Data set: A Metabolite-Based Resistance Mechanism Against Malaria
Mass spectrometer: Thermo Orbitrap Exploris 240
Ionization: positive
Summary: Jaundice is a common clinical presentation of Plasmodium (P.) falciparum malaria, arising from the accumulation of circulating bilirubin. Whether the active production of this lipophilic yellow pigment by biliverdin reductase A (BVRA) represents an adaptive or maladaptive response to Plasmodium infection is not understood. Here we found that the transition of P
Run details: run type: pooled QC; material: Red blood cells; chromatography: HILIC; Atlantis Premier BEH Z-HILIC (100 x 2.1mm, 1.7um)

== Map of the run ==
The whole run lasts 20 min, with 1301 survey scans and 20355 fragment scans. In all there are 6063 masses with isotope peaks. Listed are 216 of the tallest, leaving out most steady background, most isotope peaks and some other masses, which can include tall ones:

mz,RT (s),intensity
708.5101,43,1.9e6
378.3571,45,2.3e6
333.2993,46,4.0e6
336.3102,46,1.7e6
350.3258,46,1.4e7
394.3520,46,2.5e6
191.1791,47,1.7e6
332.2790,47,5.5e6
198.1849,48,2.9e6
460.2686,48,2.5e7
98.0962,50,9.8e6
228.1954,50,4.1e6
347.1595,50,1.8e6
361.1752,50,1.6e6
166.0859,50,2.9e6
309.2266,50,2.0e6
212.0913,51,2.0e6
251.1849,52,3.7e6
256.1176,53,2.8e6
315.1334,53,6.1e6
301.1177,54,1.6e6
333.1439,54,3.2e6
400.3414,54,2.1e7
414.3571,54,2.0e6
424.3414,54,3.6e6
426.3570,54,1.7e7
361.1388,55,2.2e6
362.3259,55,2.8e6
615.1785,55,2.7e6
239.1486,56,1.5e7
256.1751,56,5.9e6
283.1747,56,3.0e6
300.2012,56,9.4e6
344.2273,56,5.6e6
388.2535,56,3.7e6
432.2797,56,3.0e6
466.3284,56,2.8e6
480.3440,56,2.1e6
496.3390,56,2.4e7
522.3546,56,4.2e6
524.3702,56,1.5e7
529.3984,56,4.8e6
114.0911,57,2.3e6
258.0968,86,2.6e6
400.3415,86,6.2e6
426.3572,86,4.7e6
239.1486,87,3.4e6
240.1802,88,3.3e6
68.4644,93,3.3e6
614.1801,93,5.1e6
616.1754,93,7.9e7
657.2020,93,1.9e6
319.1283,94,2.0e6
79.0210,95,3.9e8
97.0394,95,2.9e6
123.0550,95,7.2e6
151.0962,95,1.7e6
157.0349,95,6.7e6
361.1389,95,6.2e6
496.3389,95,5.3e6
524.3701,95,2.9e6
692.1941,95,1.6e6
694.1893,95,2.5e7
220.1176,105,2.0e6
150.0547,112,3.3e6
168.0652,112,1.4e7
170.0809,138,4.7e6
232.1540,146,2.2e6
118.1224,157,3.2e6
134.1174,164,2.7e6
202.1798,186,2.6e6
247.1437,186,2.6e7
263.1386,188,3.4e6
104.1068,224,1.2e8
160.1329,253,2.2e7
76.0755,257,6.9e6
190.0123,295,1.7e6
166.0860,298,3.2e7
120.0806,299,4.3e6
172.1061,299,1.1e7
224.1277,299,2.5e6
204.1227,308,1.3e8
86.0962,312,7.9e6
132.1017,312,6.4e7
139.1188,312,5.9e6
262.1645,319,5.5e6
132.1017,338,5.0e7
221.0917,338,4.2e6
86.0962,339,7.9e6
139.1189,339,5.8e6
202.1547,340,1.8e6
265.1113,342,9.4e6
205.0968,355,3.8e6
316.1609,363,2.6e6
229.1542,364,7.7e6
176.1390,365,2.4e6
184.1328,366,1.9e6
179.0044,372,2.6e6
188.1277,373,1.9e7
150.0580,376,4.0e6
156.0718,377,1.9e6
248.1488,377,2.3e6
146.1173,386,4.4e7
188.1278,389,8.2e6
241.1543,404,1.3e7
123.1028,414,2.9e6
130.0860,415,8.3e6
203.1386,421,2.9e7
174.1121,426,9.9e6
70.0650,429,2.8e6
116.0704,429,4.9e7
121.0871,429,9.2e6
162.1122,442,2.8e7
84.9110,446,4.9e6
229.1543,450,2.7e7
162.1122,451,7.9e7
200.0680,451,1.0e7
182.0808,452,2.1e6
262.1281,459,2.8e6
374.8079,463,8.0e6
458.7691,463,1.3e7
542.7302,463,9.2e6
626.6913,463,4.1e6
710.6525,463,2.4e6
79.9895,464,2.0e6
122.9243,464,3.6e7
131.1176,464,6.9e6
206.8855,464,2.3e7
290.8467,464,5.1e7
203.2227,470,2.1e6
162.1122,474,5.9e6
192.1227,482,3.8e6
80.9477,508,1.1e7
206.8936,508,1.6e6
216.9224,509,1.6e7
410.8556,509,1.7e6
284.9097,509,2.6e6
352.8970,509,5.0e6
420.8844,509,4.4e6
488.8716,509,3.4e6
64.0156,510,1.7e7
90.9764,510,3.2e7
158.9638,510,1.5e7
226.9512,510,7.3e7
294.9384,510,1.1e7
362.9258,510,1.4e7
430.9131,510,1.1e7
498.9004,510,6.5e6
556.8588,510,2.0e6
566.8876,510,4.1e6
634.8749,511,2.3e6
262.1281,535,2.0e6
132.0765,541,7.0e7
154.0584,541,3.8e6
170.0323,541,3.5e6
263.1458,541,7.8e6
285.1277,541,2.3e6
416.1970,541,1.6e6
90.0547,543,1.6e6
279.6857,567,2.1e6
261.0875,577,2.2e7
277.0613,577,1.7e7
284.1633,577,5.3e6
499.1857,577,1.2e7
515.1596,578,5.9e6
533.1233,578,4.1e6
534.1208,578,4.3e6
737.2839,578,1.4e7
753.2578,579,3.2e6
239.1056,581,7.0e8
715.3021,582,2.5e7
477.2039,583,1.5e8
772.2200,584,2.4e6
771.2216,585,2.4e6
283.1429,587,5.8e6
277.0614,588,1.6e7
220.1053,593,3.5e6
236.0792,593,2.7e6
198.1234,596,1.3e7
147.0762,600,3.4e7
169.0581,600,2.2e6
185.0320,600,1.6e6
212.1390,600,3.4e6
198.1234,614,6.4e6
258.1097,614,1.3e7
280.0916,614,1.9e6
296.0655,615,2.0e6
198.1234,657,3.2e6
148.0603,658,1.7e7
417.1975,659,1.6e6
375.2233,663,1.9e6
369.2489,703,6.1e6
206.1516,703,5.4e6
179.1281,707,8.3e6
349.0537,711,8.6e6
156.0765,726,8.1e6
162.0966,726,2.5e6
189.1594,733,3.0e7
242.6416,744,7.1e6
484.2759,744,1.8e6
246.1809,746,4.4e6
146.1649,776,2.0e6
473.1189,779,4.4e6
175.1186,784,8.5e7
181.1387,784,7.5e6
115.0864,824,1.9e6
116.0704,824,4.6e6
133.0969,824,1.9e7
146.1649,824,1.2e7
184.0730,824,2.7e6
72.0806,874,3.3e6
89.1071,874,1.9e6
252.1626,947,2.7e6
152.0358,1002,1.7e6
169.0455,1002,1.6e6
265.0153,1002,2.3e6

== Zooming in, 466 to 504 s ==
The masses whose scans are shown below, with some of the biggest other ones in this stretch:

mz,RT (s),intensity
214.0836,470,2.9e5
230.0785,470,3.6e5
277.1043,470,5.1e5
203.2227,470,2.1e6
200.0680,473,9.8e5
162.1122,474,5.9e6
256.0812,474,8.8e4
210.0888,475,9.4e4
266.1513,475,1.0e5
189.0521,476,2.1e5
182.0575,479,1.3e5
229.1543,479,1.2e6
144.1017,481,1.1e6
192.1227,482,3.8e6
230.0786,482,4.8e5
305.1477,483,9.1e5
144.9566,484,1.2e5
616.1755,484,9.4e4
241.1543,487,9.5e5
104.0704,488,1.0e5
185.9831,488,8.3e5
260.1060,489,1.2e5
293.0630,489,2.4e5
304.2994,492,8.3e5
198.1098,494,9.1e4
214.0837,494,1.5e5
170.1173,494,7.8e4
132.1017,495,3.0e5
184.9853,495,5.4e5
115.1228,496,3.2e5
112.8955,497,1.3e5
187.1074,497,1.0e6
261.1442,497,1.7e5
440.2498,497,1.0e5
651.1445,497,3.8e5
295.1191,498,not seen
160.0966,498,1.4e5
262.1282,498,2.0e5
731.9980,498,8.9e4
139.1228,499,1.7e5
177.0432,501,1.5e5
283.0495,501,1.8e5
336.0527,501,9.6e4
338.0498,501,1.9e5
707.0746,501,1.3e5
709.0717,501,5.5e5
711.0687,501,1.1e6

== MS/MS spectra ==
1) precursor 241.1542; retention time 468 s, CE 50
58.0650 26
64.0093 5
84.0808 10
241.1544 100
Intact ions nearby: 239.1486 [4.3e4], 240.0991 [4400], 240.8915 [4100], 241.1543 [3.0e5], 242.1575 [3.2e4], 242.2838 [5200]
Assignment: Ion formula C12H21N2O3+; adduct and structure open. Estimated probability 0.92.
Peak formulas, by exact mass:
  241.1544 C12H21N2O3+ (precursor)
  84.0808 C5H10N+
  58.0650 C3H8N+

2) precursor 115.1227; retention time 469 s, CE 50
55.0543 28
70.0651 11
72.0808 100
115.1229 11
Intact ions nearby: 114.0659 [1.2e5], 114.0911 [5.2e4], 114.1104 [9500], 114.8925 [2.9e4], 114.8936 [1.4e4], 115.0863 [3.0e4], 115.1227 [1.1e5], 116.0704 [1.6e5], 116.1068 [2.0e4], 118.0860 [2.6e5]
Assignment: Likely formula C6H14N2 ([M+H]+, ion C6H15N2+). Estimated probability 0.74.
Structure candidates for C6H14N2 [M+H]+, most likely first:
  2,4,5-trimethylimidazolidine, CC1NC(C)C(C)N1 (5%)
  2-methyl-1,3-diazepane, CC1NCCCCN1 (4%)
  N'-ethenylbutane-1,4-diamine, C=CNCCCCN (4%)
  2-(aziridin-1-yl)-2-methylpropan-1-amine, CC(C)(CN)N1CC1 (3%)
  not listed (84%)
Peak formulas, by exact mass:
  115.1229 C6H15N2+ (precursor)
  72.0808 C4H10N+
  70.0651 C4H8N+
  55.0543 C4H7+

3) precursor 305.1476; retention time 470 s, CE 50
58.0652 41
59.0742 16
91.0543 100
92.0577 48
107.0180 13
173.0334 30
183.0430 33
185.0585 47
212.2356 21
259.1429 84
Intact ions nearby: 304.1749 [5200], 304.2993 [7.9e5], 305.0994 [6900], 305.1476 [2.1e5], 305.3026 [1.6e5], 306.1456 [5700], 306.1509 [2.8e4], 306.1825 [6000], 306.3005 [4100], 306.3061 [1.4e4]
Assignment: Losses from the precursor: CH2O2 to 259.1429.

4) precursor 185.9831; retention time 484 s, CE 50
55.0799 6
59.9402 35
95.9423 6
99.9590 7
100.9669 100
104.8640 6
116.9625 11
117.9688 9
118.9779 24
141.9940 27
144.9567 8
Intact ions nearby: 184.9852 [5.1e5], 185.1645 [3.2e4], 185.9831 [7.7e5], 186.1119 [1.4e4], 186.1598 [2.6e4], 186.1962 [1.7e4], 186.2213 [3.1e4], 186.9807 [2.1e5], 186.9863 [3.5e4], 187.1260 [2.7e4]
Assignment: Reads as inorganic or metal-containing ion. Estimated probability 0.80.

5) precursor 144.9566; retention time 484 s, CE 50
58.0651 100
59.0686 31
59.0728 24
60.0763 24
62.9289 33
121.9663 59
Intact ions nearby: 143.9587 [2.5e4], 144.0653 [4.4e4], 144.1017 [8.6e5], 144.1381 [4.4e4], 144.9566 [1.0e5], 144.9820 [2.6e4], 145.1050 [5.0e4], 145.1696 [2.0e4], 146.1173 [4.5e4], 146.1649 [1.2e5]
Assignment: Reads as inorganic or metal-containing ion. This scan alone may not settle the call. Estimated probability 0.78. The spectrum may be mixed.

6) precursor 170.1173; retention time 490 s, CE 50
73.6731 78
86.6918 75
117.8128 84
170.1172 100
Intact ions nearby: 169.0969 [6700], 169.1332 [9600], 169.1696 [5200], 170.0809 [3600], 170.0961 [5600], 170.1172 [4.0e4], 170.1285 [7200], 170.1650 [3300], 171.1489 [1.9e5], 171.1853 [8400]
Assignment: Tentative composition C9H16NO2+. This scan alone may not settle the call. Much of the strong signal is not assigned to this ion.

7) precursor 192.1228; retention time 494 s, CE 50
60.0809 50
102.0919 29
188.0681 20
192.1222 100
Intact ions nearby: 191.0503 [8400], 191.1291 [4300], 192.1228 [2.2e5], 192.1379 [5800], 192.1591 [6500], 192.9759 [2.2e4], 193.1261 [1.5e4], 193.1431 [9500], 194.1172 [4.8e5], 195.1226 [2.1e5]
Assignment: Likely formula C8H17NO4 ([M+H]+, ion C8H18NO4+). Estimated probability 0.72.
Peak formulas, by exact mass:
  192.1222 C8H18NO4+ (precursor)
  102.0919 C5H12NO+
  60.0809 C3H10N+

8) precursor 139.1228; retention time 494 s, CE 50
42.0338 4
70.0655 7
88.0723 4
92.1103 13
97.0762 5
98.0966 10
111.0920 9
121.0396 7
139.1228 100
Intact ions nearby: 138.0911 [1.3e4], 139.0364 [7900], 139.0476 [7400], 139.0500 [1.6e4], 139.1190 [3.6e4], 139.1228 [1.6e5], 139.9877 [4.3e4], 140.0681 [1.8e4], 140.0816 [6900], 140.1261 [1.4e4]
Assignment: Ion formula C8H15N2+; adduct and structure open. Estimated probability 1.00.
Peak formulas, by exact mass:
  139.1228 C8H15N2+ (precursor)
  111.0920 C6H11N2+
  98.0966 C6H12N+
  97.0762 C5H9N2+
  70.0655 C4H8N+
  42.0338 C2H4N+

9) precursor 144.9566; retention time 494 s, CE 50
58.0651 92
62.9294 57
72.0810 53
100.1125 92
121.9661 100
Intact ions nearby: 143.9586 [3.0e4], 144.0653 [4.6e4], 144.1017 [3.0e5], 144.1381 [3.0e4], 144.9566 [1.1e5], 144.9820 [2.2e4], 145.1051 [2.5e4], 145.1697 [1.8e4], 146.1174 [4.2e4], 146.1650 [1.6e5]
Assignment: Reads as inorganic or metal-containing ion. Estimated probability 0.80. The spectrum may be mixed.

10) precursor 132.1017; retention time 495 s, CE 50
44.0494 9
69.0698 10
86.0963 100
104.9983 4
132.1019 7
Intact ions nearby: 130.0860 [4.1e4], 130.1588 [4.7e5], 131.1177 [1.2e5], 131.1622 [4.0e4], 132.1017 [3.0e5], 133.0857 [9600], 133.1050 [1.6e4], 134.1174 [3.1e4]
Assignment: [M+H]+ of C6H13NO2; probably Leucine, CC(C)CC(N)C(=O)O or a near isomer. Estimated probability 0.82. Likely class: Carboxylic acids and derivatives.
Peak formulas, by exact mass:
  132.1019 C6H14NO2+ (precursor)
  86.0963 C5H12N+
  69.0698 C5H9+
  44.0494 C2H6N+

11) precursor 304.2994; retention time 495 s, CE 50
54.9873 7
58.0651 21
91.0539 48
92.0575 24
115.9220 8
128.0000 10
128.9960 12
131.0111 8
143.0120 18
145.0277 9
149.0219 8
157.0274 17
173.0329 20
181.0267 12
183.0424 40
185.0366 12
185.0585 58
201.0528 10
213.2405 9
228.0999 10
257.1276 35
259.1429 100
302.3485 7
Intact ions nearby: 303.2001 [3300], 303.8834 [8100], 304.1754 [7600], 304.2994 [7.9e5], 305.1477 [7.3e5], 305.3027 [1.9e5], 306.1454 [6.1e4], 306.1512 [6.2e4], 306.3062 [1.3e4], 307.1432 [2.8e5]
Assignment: Ion formula C21H38N+; adduct and structure open. This scan alone may not settle the call. Much of the strong signal is not assigned to this ion.

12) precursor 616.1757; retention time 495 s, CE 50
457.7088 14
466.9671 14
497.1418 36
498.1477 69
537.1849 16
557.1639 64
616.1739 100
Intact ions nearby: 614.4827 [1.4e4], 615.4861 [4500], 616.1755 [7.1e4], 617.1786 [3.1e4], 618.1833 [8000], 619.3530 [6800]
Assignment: Tentative formulas, best first: C28H30N3O13+, score 0.13.

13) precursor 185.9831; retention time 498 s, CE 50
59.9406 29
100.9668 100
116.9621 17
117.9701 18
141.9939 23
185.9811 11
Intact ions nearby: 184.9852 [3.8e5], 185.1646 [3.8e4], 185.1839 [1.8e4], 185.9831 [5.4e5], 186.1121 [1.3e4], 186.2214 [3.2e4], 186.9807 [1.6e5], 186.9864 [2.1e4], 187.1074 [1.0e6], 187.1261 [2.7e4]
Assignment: Reads as inorganic or metal-containing ion. Estimated probability 0.80.

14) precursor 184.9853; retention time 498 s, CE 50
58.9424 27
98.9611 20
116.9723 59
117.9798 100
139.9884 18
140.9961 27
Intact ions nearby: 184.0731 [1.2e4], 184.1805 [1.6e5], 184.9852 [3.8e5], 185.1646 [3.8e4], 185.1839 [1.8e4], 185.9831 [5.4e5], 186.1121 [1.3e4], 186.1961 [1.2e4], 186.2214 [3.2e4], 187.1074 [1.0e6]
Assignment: Reads as inorganic or metal-containing ion. Estimated probability 0.80.

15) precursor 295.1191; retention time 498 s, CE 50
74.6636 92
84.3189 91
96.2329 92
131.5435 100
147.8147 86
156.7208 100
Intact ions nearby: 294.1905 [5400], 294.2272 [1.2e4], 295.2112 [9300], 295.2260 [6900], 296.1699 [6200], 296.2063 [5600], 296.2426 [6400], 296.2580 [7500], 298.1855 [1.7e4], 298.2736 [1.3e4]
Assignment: Tentative composition C19H16N2Na+. Another ion of the same compound would help confirm this. Much of the strong signal is not assigned to this ion.

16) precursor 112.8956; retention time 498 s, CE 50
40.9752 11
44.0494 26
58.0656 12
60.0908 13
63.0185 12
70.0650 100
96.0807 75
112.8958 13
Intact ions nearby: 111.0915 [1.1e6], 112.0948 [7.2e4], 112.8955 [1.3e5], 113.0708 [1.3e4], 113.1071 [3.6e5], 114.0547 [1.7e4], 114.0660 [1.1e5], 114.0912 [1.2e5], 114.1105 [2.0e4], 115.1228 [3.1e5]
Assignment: No annotation. The spectrum may be mixed.

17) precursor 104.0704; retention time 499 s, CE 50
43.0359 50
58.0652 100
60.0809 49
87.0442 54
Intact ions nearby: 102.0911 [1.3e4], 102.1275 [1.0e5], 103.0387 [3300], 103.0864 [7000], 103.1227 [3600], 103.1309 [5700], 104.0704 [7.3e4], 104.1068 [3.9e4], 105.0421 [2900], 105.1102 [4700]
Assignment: Likely formula C4H9NO2 ([M+H]+, ion C4H10NO2+). Estimated probability 0.83.
Structure candidates, most likely first:
  Dimethylglycine, CN(C)CC(=O)O as [M+H]+ (37%)
  gamma-Butyrolactone, O=C1CCCO1 as [M+NH4]+ (3%)
  not listed (60%)
Peak formulas, by exact mass:
  87.0442 C4H7O2+
  60.0809 C3H10N+
  58.0652 C3H8N+

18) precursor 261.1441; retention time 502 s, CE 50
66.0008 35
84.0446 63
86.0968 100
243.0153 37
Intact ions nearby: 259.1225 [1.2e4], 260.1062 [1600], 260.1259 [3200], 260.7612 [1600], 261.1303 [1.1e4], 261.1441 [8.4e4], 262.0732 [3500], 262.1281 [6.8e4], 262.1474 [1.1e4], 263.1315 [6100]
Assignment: Likely formula C11H20N2O5 ([M+H]+, ion C11H21N2O5+). Estimated probability 0.82. Likely class: Carboxylic acids and derivatives.
Structure candidates for C11H20N2O5 [M+H]+, most likely first:
  gamma-Glu-Ile, CCC(C)C(NC(=O)CCC(N)C(=O)O)C(=O)O (28%)
  gamma-Glutamylleucine, CC(C)CC(NC(=O)CCC(N)C(=O)O)C(=O)O (8%)
  Glu-Leu, CC(C)CC(NC(=O)C(N)CCC(=O)O)C(=O)O (4%)
  not listed (60%)
Peak formulas, by exact mass:
  86.0968 C5H12N+
  84.0446 C4H6NO+

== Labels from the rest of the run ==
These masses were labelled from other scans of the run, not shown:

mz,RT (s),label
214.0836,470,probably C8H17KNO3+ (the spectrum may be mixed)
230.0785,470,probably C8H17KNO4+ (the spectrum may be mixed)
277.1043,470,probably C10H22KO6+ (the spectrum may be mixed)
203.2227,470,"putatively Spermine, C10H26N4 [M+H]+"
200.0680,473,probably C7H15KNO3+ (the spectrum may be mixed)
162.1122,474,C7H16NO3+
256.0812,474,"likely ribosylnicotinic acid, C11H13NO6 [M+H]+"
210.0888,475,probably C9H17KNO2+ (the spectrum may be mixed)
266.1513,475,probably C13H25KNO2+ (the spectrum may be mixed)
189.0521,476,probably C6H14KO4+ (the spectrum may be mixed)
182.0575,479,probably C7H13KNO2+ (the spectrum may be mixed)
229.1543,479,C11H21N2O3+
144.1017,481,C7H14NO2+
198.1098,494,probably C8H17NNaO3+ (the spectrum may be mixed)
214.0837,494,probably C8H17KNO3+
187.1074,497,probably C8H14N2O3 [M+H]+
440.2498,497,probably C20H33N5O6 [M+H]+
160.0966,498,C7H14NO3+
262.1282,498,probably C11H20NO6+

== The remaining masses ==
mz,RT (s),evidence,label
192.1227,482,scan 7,probably C8H17NO4 [M+H]+
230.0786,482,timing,probably [M+K]+ of the molecule that gives 192.1227 (C8H17NO4)
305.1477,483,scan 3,unlabelled
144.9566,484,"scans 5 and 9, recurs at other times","probably an inorganic or metal-containing ion (perhaps background, or a peak's tail)"
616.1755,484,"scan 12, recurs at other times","unlabelled (perhaps background, or a peak's tail)"
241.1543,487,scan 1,C12H21N2O3+
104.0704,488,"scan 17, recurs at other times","probably C4H9NO2 [M+H]+ (perhaps background, or a peak's tail)"
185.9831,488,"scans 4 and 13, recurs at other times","probably an inorganic or metal-containing ion (perhaps background, or a peak's tail)"
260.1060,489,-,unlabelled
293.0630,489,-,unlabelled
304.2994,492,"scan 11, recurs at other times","probably C21H38N+ (the spectrum may be mixed) (perhaps background, or a peak's tail)"
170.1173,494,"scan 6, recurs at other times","tentatively C9H16NO2+ (the spectrum may be mixed) (perhaps background, or a peak's tail)"
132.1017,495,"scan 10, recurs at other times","likely Leucine or an isomer, C6H13NO2 [M+H]+ (perhaps background, or a peak's tail)"
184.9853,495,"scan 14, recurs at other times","probably an inorganic or metal-containing ion (perhaps background, or a peak's tail)"
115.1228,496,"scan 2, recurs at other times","probably C6H14N2 [M+H]+ (perhaps background, or a peak's tail)"
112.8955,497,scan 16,unlabelled
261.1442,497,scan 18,probably C11H20N2O5 [M+H]+
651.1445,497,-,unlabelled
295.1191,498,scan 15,"tentatively C19H16N2Na+ (the spectrum may be mixed) (not in the survey scan, so doubtful)"
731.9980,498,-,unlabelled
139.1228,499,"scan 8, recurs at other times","C8H15N2+ (perhaps background, or a peak's tail)"
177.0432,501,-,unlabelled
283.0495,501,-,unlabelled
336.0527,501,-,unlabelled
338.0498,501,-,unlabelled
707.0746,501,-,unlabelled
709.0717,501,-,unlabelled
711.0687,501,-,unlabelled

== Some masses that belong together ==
- At 482 s, 2 masses probably come from one molecule, C8H17NO4: 192.1227 [M+H]+ and 230.0786 [M+K]+.